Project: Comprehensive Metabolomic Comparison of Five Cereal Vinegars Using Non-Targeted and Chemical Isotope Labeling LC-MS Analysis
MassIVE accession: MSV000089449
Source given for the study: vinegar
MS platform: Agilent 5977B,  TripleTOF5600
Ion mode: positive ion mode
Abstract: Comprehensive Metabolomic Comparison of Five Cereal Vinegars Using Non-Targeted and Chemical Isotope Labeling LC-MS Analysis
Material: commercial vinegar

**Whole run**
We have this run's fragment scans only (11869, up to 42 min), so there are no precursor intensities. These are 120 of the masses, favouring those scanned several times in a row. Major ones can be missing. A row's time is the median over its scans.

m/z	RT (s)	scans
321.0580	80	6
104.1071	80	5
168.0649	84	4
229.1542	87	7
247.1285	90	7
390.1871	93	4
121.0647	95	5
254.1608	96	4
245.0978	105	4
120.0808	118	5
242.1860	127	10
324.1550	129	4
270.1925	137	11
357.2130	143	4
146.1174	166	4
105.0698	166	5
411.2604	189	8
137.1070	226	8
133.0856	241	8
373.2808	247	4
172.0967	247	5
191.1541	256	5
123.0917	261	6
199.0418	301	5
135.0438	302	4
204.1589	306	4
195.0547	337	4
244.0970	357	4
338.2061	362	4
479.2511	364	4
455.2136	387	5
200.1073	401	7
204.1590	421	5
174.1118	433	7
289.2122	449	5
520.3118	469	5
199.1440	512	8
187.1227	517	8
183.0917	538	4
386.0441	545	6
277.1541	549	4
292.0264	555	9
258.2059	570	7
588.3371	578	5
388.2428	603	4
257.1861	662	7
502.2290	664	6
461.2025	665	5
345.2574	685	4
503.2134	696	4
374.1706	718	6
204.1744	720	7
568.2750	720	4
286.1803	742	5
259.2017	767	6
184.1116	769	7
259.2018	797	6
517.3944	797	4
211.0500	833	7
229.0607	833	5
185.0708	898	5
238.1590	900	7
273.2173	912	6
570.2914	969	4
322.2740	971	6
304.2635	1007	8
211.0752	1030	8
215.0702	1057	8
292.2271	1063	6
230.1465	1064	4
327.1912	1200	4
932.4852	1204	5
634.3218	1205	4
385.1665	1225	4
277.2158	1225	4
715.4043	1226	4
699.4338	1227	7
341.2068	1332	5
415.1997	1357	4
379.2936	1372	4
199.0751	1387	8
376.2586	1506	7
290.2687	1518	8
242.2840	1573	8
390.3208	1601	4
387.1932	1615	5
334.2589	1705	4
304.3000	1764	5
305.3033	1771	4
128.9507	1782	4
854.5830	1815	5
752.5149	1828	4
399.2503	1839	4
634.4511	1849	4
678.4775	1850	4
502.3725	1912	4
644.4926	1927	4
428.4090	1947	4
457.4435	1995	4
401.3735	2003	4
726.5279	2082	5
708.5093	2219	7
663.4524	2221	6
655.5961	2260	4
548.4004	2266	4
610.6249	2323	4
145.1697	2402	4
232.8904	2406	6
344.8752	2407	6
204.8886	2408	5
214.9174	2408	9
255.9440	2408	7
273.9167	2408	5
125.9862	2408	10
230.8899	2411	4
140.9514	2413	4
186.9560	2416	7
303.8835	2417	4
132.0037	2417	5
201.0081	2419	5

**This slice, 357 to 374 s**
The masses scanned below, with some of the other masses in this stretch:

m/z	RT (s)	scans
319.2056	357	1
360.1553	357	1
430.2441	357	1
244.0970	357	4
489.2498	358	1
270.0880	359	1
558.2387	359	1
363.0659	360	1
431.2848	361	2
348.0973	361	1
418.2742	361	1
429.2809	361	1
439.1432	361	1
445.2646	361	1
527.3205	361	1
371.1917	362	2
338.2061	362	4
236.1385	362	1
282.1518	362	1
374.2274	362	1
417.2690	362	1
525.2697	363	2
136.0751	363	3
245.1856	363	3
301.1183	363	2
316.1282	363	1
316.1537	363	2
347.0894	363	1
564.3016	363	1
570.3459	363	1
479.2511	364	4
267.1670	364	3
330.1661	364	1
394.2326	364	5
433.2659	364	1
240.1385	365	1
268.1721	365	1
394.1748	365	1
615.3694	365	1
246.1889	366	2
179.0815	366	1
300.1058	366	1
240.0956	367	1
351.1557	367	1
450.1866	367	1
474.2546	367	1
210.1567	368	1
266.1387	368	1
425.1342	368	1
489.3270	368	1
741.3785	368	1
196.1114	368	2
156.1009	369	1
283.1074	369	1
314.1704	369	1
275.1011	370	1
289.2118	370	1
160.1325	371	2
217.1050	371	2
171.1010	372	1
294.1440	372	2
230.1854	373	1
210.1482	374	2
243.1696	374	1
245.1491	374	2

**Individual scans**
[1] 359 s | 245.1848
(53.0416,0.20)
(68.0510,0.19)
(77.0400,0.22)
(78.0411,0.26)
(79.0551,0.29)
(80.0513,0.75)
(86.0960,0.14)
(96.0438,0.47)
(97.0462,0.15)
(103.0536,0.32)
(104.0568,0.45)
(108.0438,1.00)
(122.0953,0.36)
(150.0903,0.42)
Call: C12H25N2O3+; most likely C12H24N2O3 as [M+H]+. No structure assigned. Likely class: Carboxylic acids and derivatives. This scan alone may not settle the call.
Peaks:
- 79.0551 C6H7+
- 86.0960 C5H12N+
- 96.0438 C5H6NO+
- 103.0536 C8H7+
- 108.0438 C6H6NO+
- 122.0953 C8H12N+
- 150.0903 C9H12NO+

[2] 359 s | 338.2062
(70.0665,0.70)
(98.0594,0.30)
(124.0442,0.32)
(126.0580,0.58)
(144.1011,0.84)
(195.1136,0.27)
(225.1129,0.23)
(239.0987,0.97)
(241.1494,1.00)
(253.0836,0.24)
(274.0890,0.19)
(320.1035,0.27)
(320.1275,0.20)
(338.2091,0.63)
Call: The ion is C17H28N3O4+. This scan alone may not settle the call.

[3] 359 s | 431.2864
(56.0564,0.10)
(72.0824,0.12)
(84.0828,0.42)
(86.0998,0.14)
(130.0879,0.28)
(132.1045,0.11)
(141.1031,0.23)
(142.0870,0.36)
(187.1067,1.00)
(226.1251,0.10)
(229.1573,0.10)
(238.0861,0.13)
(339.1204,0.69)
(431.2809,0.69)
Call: By mass alone: 142.0870 C7H12NO2+, 141.1031 C7H13N2O+. Formula: undetermined. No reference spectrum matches.

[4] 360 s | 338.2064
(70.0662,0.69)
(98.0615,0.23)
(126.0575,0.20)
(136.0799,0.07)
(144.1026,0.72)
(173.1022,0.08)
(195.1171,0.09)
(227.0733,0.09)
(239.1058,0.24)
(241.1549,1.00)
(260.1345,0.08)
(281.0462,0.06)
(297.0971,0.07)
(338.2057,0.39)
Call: C17H28N3O4+; most likely C17H27N3O4 as [M+H]+. No structure assigned.
Candidates for C17H27N3O4 [M+H]+, with the chance of each:
- CCOC(=O)C1CCCN1C(=O)C1CCCN1C(=O)C1CCCN1 (in silico) 14%
- not listed 86%
Peaks:
- 70.0662 C4H8N+
- 144.1026 C7H14NO2+
- 195.1171 C15H15+
- 241.1549 C12H21N2O3+ (loss of C5H7NO)
- 338.2057 C17H28N3O4+ (precursor)

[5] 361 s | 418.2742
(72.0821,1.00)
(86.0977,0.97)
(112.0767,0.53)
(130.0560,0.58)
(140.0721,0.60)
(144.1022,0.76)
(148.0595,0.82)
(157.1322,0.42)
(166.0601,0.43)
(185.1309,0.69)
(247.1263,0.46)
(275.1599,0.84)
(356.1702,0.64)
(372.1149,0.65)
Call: By mass alone: 112.0767 C6H10NO+, 86.0977 C5H12N+, 72.0821 C4H10N+. Formula: undetermined. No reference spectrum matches.

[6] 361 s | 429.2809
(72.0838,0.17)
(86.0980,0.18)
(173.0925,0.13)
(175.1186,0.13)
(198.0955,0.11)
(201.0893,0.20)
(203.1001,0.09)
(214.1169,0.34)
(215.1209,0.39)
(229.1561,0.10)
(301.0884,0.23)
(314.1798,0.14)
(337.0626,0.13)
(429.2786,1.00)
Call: Formula: undetermined. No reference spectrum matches.

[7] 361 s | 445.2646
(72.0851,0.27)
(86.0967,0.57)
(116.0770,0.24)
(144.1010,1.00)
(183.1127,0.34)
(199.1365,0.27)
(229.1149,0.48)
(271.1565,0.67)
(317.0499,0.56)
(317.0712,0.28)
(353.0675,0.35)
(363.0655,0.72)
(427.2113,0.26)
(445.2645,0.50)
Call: By mass alone: 86.0967 C5H12N+. Formula: undetermined. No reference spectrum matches.

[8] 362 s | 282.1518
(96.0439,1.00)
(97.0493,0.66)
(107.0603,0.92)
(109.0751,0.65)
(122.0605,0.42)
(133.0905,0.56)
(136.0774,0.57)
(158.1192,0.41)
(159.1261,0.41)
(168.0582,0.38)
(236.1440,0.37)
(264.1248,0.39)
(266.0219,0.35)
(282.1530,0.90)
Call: Formula: undetermined. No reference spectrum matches.

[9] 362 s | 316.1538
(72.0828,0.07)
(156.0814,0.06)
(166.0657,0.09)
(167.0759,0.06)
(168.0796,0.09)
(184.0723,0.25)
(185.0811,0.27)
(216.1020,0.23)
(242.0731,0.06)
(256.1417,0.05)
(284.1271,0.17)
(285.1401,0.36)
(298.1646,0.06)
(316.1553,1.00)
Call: Mass differences fit CH4O to 284.1271. By mass alone: 156.0814 C11H10N+. Formula: undetermined. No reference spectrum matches.

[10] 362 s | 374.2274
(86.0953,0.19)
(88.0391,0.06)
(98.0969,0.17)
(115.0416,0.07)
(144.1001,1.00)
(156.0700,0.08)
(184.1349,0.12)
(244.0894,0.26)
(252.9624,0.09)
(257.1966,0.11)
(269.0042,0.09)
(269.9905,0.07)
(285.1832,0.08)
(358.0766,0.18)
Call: By mass alone: 98.0969 C6H12N+, 88.0391 C3H6NO2+, 86.0953 C5H12N+. Formula: undetermined. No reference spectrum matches.

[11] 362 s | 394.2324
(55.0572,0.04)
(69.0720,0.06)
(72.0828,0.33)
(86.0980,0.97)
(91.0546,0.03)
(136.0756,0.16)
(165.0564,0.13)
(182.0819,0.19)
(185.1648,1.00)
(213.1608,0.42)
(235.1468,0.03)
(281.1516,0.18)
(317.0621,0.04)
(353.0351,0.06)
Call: Tentatively Leu-Val-Tyr, CC(C)CC(N)C(=O)NC(C(=O)NC(Cc1ccc(O)cc1)C(=O)O)C(C)C or a related isomer (C20H31N3O5, [M+H]+). Likely class: Polypeptides.
Candidates for C20H31N3O5 [M+H]+, with the chance of each:
- Leu-Val-Tyr, CC(C)CC(N)C(=O)NC(C(=O)NC(Cc1ccc(O)cc1)C(=O)O)C(C)C 41%
- Ile-Val-Tyr, CCC(C)C(N)C(=O)NC(C(=O)NC(Cc1ccc(O)cc1)C(=O)O)C(C)C 12%
- not listed 47%
Peaks:
- 136.0756 C8H10NO+
- 182.0819 C9H12NO3+
- 185.1648 C10H21N2O+
- 213.1608 C11H21N2O2+

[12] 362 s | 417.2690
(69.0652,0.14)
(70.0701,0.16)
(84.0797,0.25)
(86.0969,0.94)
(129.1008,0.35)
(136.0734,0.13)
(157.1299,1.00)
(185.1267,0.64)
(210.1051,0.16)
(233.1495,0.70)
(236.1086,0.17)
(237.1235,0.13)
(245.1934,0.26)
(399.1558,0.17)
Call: Best ion formula, uncertain: C19H37N4O6+.

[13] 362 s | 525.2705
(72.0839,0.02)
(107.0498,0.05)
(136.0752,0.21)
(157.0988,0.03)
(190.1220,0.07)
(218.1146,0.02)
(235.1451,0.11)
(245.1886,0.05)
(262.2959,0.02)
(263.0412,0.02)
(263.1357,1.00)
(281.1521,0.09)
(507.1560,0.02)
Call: The ion is C28H37N4O6+. Likely class: Carboxylic acids and derivatives.
Peaks:
- 107.0498 C7H7O+
- 136.0752 C8H10NO+
- 190.1220 C12H16NO+
- 235.1451 C13H19N2O2+
- 263.1357 C9H19N4O5+

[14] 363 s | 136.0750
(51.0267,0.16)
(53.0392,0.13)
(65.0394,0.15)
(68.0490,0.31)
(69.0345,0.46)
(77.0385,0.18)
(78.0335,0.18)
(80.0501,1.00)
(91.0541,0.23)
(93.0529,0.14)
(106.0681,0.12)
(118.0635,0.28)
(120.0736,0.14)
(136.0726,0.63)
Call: Mass differences fit CH3NO to 91.0541. Candidate ion formulas, none certain: C8H10NO+, score 0.91. Assuming C8H10NO+: peaks explained: 91.0541 C7H7+, 80.0501 C5H6N+, 78.0335 C5H4N+, 77.0385 C6H5+, 69.0345 C4H5O+, 68.0490 C4H6N+, 65.0394 C5H5+, 53.0392 C4H5+. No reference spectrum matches.

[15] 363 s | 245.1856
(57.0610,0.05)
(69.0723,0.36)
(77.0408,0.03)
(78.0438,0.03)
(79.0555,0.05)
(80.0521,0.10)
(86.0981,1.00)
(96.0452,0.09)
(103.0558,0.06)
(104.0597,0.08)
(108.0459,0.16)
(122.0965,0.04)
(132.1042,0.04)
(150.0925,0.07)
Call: Best ion formula, uncertain: C12H25N2O3+. May be an in-source fragment. Some main peaks are unassigned, so the spectrum may be mixed.

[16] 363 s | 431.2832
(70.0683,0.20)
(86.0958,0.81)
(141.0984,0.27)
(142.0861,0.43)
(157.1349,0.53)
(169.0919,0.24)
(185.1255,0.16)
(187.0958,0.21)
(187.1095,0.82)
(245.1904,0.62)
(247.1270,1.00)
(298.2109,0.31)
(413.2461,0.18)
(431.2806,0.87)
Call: By mass alone: 157.1349 C8H17N2O+, 86.0958 C5H12N+. Formula: undetermined. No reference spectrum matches.

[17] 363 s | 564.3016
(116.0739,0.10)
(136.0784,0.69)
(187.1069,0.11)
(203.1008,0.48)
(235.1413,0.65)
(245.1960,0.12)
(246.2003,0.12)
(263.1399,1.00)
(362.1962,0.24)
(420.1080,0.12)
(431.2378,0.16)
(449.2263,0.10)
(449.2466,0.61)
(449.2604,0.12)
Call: Best ion formula, uncertain: C26H46NO12+. This spectrum alone may not be enough to confirm it.

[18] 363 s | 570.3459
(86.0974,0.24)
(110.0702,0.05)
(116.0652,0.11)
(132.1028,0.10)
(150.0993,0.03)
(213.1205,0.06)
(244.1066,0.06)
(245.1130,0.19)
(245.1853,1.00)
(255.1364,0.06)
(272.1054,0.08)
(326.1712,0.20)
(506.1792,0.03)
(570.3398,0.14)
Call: By mass alone: 132.1028 C6H14NO2+, 86.0974 C5H12N+. Formula: undetermined. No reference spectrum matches.

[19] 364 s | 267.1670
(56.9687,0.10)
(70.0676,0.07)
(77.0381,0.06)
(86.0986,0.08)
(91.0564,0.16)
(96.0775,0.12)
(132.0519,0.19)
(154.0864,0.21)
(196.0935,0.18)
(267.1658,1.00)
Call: Best ion formula, uncertain: C12H24N2NaO3+.
Candidates for C12H24N2O3 [M+Na]+, with the chance of each:
- Leucylleucine, CC(C)CC(N)C(=O)NC(CC(C)C)C(=O)O 47%
- not listed 53%
Peaks:
- 77.0381 C6H5+
- 96.0775 C4H11NNa+
- 154.0864 C8H12NO2+
- 196.0935 C8H15NNaO3+ (loss of C4H9N)
- 267.1658 C12H24N2NaO3+ (precursor)

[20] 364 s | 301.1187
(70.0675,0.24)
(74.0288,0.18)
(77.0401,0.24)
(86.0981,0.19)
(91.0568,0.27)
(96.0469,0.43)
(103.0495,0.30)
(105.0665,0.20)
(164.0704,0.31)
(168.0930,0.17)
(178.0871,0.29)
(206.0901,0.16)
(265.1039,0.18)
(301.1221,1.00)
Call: Best ion formula, uncertain: C16H17N2O4+. This scan alone may not settle the call.

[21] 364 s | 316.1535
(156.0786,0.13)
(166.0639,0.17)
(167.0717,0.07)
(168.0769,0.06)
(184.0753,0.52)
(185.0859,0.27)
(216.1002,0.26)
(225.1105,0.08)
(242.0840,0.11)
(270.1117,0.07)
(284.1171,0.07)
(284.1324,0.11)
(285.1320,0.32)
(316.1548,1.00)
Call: Mass differences fit C2H6O to 270.1117. Formula: undetermined. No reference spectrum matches.

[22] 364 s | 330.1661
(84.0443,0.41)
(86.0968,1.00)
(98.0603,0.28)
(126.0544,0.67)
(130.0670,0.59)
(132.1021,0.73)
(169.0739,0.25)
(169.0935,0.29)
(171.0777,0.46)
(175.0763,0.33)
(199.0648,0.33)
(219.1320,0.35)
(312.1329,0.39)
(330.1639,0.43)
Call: By mass alone: 86.0968 C5H12N+, 84.0443 C4H6NO+. Formula: undetermined. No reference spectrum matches.

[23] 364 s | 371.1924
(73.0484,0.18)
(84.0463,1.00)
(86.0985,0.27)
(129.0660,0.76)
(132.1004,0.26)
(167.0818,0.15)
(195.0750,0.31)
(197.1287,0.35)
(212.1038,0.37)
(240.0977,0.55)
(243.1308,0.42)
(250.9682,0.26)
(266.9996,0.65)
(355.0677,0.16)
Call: C16H27N4O6+; most likely C16H26N4O6 as [M+H]+. No structure assigned.
Peaks:
- 129.0660 C5H9N2O2+
- 167.0818 C8H11N2O2+
- 195.0750 C9H11N2O3+
- 197.1287 C10H17N2O2+
- 212.1038 C9H14N3O3+
- 240.0977 C10H14N3O4+
- 243.1308 C6H19N4O6+

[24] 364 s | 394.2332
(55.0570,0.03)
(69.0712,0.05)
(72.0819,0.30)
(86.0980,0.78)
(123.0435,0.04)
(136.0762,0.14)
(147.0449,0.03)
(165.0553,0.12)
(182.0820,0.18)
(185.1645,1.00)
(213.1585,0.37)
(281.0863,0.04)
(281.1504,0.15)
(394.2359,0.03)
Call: Tentatively Leu-Val-Tyr, CC(C)CC(N)C(=O)NC(C(=O)NC(Cc1ccc(O)cc1)C(=O)O)C(C)C or a related isomer (C20H31N3O5, [M+H]+). Likely class: Polypeptides.
Candidates for C20H31N3O5 [M+H]+, with the chance of each:
- Leu-Val-Tyr, CC(C)CC(N)C(=O)NC(C(=O)NC(Cc1ccc(O)cc1)C(=O)O)C(C)C 41%
- Ile-Val-Tyr, CCC(C)C(N)C(=O)NC(C(=O)NC(Cc1ccc(O)cc1)C(=O)O)C(C)C 12%
- not listed 47%
Peaks:
- 69.0712 C5H9+
- 72.0819 C4H10N+
- 123.0435 C7H7O2+
- 136.0762 C8H10NO+
- 165.0553 C9H9O3+
- 182.0820 C9H12NO3+
- 185.1645 C10H21N2O+
- 213.1585 C11H21N2O2+
- 281.1504 C14H21N2O4+
- 394.2359 C20H32N3O5+ (precursor)

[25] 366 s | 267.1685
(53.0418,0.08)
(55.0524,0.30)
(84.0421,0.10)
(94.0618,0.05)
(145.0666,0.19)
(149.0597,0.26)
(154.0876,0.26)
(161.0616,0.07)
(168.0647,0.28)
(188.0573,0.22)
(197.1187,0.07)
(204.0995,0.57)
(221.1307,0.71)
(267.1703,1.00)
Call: The ion is C12H24N2NaO3+. This ion alone may not settle the call.

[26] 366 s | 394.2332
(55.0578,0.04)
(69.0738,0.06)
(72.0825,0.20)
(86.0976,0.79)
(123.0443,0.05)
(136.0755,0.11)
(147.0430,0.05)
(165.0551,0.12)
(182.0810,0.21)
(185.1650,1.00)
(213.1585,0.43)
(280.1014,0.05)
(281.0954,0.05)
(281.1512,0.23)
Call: Tentatively Leu-Val-Tyr, CC(C)CC(N)C(=O)NC(C(=O)NC(Cc1ccc(O)cc1)C(=O)O)C(C)C or a related isomer (C20H31N3O5, [M+H]+).
Candidates for C20H31N3O5 [M+H]+, with the chance of each:
- Leu-Val-Tyr, CC(C)CC(N)C(=O)NC(C(=O)NC(Cc1ccc(O)cc1)C(=O)O)C(C)C 41%
- Ile-Val-Tyr, CCC(C)C(N)C(=O)NC(C(=O)NC(Cc1ccc(O)cc1)C(=O)O)C(C)C 12%
- not listed 47%
Peaks:
- 86.0976 C5H12N+
- 123.0443 C7H7O2+
- 136.0755 C8H10NO+
- 165.0551 C9H9O3+
- 182.0810 C9H12NO3+
- 185.1650 C10H21N2O+
- 213.1585 C11H21N2O2+
- 281.1512 C14H21N2O4+

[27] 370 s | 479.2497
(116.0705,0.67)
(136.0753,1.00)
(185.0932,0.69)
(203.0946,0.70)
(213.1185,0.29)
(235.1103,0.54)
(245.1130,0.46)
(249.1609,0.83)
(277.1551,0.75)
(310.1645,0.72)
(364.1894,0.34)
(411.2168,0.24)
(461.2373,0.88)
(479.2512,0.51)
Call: Best ion formula, uncertain: C23H35N4O7+.
Candidates for C23H34N4O7 [M+H]+, with the chance of each:
- CC(C)CC(NC(=O)C(N)Cc1ccc(O)cc1)C(=O)NC(CO)C(=O)N1CCCC1C(=O)O (in silico) 8%
- CC(C)CC(NC(=O)C(CO)NC(=O)C(N)Cc1ccc(O)cc1)C(=O)N1CCCC1C(=O)O 7%
- not listed 85%
Peaks:
- 116.0705 C5H10NO2+
- 136.0753 C8H10NO+
- 185.0932 C8H13N2O3+
- 213.1185 C5H17N4O5+
- 245.1130 C10H17N2O5+
- 249.1609 C14H21N2O2+
- 277.1551 C15H21N2O3+
- 310.1645 C16H24NO5+
- 461.2373 C23H33N4O6+ (loss of H2O)
- 479.2512 C23H35N4O7+ (precursor)

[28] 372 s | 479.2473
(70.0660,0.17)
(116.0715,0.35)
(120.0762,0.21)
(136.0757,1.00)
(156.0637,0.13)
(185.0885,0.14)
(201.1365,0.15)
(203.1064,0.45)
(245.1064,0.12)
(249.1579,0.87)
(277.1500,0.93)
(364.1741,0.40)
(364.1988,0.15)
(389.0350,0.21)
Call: By mass alone: 116.0715 C5H10NO2+, 70.0660 C4H8N+. Formula: undetermined. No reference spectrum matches.

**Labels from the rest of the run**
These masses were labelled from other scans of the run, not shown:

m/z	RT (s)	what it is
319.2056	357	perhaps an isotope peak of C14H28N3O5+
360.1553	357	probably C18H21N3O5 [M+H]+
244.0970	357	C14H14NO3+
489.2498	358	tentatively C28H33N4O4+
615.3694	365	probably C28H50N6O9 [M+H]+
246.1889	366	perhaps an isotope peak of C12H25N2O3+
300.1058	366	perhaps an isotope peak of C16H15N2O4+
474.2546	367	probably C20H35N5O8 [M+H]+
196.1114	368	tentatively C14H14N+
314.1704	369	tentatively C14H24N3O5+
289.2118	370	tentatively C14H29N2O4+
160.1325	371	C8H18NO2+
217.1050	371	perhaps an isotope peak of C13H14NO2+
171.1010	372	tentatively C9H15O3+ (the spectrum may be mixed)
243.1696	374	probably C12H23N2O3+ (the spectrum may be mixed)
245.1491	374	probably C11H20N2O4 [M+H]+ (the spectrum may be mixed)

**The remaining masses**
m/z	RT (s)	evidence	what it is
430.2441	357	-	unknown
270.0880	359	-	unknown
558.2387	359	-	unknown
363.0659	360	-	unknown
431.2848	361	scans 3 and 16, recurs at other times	unknown (perhaps background, or a peak's tail)
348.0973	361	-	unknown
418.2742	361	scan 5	unknown
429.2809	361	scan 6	unknown
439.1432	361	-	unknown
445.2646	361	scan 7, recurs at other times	unknown (perhaps background, or a peak's tail)
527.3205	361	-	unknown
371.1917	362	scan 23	probably C16H26N4O6 [M+H]+
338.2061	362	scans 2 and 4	probably C17H27N3O4 [M+H]+
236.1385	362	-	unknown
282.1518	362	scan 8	unknown
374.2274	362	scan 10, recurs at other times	unknown (perhaps background, or a peak's tail)
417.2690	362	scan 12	tentatively C19H37N4O6+
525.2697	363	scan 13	C28H37N4O6+
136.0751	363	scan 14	unknown
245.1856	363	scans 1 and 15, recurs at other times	probably C12H24N2O3 [M+H]+ (perhaps background, or a peak's tail)
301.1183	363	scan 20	tentatively C16H17N2O4+
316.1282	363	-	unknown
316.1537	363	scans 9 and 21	unknown
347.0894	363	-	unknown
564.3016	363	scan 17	tentatively C26H46NO12+
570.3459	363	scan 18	unknown
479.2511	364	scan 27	tentatively C23H35N4O7+
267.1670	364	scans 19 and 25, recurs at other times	tentatively C12H24N2NaO3+ (perhaps background, or a peak's tail)
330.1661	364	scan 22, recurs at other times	unknown (perhaps background, or a peak's tail)
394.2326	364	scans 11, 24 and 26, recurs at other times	tentatively Leu-Val-Tyr or an isomer, C20H31N3O5 [M+H]+ (perhaps background, or a peak's tail)
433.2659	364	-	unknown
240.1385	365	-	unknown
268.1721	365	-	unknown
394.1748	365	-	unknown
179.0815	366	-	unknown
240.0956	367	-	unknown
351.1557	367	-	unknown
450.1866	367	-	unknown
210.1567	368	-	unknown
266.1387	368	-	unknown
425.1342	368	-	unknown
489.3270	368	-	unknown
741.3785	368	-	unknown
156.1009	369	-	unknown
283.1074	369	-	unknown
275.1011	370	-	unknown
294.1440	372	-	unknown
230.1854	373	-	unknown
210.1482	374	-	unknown